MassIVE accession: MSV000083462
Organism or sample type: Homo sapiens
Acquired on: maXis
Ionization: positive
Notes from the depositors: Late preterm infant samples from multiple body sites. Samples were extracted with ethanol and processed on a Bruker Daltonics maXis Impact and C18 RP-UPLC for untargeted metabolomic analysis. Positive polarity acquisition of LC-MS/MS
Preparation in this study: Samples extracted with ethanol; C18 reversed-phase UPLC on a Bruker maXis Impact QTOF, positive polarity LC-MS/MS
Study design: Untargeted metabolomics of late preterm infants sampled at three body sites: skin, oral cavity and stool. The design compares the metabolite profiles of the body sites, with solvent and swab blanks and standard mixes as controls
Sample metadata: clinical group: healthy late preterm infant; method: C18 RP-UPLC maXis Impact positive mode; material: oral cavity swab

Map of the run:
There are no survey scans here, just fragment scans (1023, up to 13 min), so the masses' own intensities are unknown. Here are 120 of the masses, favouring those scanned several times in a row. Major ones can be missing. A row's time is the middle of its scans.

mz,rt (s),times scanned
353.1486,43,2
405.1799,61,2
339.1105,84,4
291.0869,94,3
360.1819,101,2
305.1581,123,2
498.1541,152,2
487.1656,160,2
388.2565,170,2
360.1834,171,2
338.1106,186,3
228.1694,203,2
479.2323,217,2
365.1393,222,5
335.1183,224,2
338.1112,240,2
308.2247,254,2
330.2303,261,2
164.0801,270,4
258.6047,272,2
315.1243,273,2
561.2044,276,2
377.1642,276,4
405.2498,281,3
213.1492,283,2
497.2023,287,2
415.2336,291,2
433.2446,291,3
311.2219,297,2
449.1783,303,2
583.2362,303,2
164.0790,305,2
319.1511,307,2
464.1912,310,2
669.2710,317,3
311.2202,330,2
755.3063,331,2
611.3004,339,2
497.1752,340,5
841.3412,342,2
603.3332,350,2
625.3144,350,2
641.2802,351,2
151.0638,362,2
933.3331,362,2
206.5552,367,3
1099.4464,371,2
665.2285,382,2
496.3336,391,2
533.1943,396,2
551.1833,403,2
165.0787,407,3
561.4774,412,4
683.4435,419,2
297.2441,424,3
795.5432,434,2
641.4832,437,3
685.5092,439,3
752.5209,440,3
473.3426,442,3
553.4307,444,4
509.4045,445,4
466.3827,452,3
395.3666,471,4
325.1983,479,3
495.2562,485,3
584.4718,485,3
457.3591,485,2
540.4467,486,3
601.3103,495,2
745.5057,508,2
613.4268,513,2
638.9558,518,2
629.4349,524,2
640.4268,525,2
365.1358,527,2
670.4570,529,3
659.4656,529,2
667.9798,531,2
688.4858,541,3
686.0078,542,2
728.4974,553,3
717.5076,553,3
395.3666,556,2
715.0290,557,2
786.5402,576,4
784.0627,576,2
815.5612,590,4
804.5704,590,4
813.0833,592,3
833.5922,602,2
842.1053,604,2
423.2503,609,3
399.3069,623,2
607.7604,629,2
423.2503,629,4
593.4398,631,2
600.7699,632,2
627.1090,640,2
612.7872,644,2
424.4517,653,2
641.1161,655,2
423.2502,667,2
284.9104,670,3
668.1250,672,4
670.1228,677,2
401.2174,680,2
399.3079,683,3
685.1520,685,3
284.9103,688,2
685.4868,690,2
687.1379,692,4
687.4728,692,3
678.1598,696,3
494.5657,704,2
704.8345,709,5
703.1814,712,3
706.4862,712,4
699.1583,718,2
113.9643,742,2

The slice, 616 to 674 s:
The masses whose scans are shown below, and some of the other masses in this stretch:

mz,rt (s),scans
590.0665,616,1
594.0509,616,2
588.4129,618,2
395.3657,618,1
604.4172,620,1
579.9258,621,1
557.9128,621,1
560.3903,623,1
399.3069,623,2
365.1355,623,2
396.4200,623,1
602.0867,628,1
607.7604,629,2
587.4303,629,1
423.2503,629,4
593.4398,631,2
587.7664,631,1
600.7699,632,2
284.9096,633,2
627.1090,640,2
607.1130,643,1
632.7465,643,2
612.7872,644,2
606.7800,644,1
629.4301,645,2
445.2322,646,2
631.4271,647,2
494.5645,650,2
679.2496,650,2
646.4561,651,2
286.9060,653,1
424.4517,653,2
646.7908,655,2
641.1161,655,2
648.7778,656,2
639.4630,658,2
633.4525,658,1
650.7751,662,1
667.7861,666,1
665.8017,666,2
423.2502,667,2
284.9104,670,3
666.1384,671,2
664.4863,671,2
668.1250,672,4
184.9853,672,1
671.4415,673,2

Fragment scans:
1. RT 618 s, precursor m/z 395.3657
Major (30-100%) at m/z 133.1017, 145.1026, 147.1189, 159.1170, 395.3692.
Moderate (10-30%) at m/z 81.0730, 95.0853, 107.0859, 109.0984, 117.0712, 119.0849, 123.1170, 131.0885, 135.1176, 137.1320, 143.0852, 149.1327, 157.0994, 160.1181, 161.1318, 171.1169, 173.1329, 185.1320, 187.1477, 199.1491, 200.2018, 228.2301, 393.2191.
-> Best ion formula, uncertain: C29H47+. Confidence 0.88. Likely class: Steroids and steroid derivatives.
Possible structures (probability): Ikshusterol, CCC(CCC(C)C1CCC2C3C(O)C=C4CC(O)CCC4(C)C3CCC12C)C(C)C as [M+H-2H2O]+, p=19%; Stigmast-4-ene-3,6-diol, CCC(CCC(C)C1CCC2C3CC(O)C4=CC(O)CCC4(C)C3CCC12C)C(C)C as [M+H-2H2O]+, p=4%; CCC(CCC(C)C1CCC2C3C=CC4=CC=CCC4(C)C3CCC12C)C(C)C as [M+H]+, p=4%; something else, p=73%
Peaks: m/z 395.3692 C29H47+ precursor; m/z 199.1491 C15H19+; m/z 187.1477 C14H19+; m/z 185.1320 C14H17+; m/z 173.1329 C13H17+; m/z 171.1169 C13H15+; m/z 161.1318 C12H17+; m/z 159.1170 C12H15+; m/z 149.1327 C11H17+; m/z 147.1189 C11H15+; m/z 145.1026 C11H13+; m/z 143.0852 C11H11+; m/z 137.1320 C10H17+; m/z 135.1176 C10H15+; m/z 133.1017 C10H13+; m/z 123.1170 C9H15+; m/z 119.0849 C9H11+; m/z 117.0712 C9H9+; m/z 107.0859 C8H11+; m/z 95.0853 C7H11+

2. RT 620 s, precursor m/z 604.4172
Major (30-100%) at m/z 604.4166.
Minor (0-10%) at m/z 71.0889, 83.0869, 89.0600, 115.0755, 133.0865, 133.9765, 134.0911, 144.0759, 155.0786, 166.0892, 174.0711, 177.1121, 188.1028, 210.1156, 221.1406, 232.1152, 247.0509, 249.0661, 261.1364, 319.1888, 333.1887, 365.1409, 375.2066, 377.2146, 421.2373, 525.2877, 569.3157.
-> Best ion formula, uncertain: C28H62NO10S+. This spectrum alone may not be enough to confirm it. Confidence 0.50.
Peaks: m/z 604.4166 C28H62NO10S+ precursor; m/z 319.1888 C19H27O4+; m/z 261.1364 C12H21O6+; m/z 247.0509 C6H15O8S+; m/z 221.1406 C10H21O5+; m/z 177.1121 C8H17O4+; m/z 166.0892 C6H16NO2S+; m/z 133.0865 C6H13O3+; m/z 115.0755 C6H11O2+; m/z 89.0600 C4H9O2+; m/z 83.0869 C6H11+

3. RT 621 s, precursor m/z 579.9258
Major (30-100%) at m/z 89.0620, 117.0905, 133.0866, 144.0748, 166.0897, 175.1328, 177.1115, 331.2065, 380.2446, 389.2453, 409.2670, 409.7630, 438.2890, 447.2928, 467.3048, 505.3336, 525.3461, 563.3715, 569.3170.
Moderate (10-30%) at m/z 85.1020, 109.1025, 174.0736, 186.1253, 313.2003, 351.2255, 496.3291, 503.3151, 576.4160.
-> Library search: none. No confident formula. Small ions: 109.1025 C8H13+, 89.0620 C4H9O2+, 85.1020 C6H13+. Possible markers: 89.0620 (polyethylene glycol unit).

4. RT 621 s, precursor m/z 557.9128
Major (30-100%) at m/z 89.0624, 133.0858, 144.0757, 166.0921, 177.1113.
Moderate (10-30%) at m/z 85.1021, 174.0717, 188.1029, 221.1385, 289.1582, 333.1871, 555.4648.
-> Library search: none. No confident formula. Small ions: 144.0757 C5H10N3O2+, 85.1021 C6H13+.

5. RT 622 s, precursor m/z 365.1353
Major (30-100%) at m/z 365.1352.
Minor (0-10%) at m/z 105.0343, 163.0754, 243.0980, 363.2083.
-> Best ion formula, uncertain: C20H22NaO5+. This scan alone may not settle the call. Confidence 0.80.
Peaks: m/z 365.1352 C20H22NaO5+ precursor; m/z 243.0980 C13H16NaO3+; m/z 105.0343 C7H5O+

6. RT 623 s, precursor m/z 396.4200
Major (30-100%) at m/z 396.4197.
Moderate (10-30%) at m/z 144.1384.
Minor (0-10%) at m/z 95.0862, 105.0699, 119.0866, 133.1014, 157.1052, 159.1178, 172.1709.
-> C26H54NO+; most likely C26H53NO as [M+H]+. No structure assigned. Confidence 0.88.
Possible structures (probability): N-octadecyloctanamide, CCCCCCCCCCCCCCCCCCNC(=O)CCCCCCC as [M+H]+, p=47%; 4-butyl-4-octadecylmorpholin-4-ium, CCCCCCCCCCCCCCCCCC[N+]1(CCCC)CCOCC1 as [M]+, p=4%; something else, p=49%
Peaks: m/z 396.4197 C26H54NO+ precursor; m/z 172.1709 C10H22NO+; m/z 144.1384 C8H18NO+; m/z 95.0862 C7H11+

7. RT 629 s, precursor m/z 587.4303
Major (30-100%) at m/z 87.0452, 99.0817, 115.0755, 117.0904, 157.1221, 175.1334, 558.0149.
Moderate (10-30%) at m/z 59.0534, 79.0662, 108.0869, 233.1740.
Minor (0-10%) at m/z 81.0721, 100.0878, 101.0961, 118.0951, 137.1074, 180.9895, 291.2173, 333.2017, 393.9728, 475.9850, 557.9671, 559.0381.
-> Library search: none. No confident formula. Small ions: 87.0452 C4H7O2+, 81.0721 C6H9+.

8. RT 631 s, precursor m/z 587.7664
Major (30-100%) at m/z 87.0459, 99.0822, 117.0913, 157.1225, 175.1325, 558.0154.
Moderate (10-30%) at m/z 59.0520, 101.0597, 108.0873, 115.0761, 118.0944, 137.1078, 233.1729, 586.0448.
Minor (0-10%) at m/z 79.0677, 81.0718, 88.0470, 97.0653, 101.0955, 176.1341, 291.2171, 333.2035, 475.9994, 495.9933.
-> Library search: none. No confident formula. Small ions: 87.0459 C4H7O2+, 81.0718 C6H9+.

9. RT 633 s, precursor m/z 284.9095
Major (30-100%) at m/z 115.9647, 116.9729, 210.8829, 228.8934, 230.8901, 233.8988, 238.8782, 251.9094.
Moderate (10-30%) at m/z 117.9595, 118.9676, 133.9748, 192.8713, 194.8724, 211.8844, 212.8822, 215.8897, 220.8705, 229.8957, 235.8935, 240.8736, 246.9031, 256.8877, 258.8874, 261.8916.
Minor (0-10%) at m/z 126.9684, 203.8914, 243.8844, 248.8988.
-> Reads as inorganic or metal-containing ion. Confidence 0.80.

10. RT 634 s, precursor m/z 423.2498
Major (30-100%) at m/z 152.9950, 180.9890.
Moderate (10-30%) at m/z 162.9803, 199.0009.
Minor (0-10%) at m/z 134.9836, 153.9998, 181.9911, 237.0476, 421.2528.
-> [M+H]+ of C20H39O7P; best candidate, uncertain: dibutyl 2-dibutoxyphosphorylbutanedioate, CCCCOC(=O)CC(C(=O)OCCCC)P(=O)(OCCCC)OCCCC. Confidence 0.64. Likely class: Organic phosphonic acids and derivatives.
Possible structures for C20H39O7P [M+H]+ (probability): dibutyl 2-dibutoxyphosphorylbutanedioate, CCCCOC(=O)CC(C(=O)OCCCC)P(=O)(OCCCC)OCCCC, p=64%; something else, p=36%
Peaks: m/z 199.0009 C4H8O7P+; m/z 180.9890 C4H6O6P+; m/z 162.9803 C4H4O5P+; m/z 152.9950 C3H6O5P+; m/z 134.9836 C3H4O4P+

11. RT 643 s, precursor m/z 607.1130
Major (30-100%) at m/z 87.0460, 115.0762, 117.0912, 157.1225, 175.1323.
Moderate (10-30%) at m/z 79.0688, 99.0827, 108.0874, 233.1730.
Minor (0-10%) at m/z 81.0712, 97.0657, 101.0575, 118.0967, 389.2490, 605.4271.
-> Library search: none. No confident formula. Small ions: 99.0827 C6H11O+, 87.0460 C4H7O2+, 81.0712 C6H9+.

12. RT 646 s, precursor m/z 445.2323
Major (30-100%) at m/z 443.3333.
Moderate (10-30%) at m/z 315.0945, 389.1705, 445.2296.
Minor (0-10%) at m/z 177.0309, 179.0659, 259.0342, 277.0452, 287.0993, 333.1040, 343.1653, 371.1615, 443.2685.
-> Ion formula C20H39NaO7P+; adduct and structure open. Another ion of the same compound would help confirm this. Some main peaks are unassigned, so the spectrum may be mixed.

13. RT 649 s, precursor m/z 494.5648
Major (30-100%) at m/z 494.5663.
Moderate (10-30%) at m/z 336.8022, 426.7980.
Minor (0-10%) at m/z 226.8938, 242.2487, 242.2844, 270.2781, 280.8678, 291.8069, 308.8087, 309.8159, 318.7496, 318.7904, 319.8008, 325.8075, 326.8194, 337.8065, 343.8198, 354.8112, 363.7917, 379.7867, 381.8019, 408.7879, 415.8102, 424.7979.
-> Reads as inorganic or metal-containing ion. Confidence 0.80.

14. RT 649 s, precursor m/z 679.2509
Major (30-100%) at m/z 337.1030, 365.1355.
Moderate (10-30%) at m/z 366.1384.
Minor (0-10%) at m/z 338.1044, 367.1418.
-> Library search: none. Formula candidates: C40H39O10+, score 0.08.

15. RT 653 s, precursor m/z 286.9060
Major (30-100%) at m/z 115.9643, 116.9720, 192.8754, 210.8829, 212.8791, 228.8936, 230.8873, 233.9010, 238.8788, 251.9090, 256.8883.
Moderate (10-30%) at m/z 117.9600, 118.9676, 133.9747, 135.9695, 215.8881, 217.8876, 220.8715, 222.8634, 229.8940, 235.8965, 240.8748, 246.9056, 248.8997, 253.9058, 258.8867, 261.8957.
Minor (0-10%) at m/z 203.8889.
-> Reads as inorganic or metal-containing ion. Confidence 0.80.

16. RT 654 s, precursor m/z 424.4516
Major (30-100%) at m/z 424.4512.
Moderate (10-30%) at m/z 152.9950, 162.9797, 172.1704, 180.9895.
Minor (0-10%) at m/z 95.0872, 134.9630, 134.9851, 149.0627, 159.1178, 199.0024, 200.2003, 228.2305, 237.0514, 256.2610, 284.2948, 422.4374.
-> Ion formula C28H58NO+; adduct and structure open. This scan alone may not settle the call.

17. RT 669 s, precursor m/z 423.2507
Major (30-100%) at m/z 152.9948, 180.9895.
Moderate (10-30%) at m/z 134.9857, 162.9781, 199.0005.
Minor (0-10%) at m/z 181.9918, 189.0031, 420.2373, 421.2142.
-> [M+H]+ of C20H39O7P; best candidate, uncertain: dibutyl 2-dibutoxyphosphorylbutanedioate, CCCCOC(=O)CC(C(=O)OCCCC)P(=O)(OCCCC)OCCCC. This scan alone may not settle the call. Confidence 0.58.
Possible structures for C20H39O7P [M+H]+ (probability): dibutyl 2-dibutoxyphosphorylbutanedioate, CCCCOC(=O)CC(C(=O)OCCCC)P(=O)(OCCCC)OCCCC, p=58%; something else, p=42%
Peaks: m/z 199.0005 C4H8O7P+; m/z 180.9895 C4H6O6P+; m/z 162.9781 C4H4O5P+; m/z 152.9948 C3H6O5P+; m/z 134.9857 C3H4O4P+

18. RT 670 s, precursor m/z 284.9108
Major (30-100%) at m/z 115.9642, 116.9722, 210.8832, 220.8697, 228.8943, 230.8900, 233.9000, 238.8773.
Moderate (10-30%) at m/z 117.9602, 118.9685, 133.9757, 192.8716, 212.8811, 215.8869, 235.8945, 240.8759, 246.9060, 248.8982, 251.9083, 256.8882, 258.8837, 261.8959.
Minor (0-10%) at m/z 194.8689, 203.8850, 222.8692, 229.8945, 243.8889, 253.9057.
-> Reads as inorganic or metal-containing ion. Confidence 0.80.

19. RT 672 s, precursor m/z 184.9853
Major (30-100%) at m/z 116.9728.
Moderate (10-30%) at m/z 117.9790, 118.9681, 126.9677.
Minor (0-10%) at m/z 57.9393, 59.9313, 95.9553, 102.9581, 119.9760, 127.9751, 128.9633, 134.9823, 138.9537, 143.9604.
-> Reads as inorganic or metal-containing ion. Confidence 0.80.

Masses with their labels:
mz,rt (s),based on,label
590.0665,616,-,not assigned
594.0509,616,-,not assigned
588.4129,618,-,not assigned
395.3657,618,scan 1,tentatively C29H47+
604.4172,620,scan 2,tentatively C28H62NO10S+
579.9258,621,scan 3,not assigned
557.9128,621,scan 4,not assigned
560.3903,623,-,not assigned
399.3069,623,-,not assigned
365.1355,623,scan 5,tentatively C20H22NaO5+
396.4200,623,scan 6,probably C26H53NO [M+H]+
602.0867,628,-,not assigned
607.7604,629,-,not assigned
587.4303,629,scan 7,not assigned
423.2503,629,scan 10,"tentatively dibutyl 2-dibutoxyphosphorylbutanedioate, C20H39O7P [M+H]+, usually a lab contaminant"
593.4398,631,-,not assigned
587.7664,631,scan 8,not assigned
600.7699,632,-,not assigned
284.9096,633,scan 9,probably an inorganic or metal-containing ion
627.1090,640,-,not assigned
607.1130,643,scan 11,not assigned
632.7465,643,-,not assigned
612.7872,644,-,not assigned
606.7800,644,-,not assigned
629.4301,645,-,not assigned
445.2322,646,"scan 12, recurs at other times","probably C20H39NaO7P+ (the spectrum may be mixed) (perhaps background, or a peak's tail)"
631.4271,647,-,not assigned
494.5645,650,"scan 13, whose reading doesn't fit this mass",not assigned
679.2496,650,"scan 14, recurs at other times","not assigned (perhaps background, or a peak's tail)"
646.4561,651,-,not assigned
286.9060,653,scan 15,probably an inorganic or metal-containing ion
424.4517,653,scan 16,probably C28H58NO+
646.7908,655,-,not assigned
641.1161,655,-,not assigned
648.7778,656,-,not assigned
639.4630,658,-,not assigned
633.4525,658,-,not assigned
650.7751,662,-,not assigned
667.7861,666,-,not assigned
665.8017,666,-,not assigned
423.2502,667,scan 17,"tentatively dibutyl 2-dibutoxyphosphorylbutanedioate, C20H39O7P [M+H]+, usually a lab contaminant"
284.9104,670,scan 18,probably an inorganic or metal-containing ion
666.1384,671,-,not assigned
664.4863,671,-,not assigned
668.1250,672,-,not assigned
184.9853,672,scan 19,probably an inorganic or metal-containing ion
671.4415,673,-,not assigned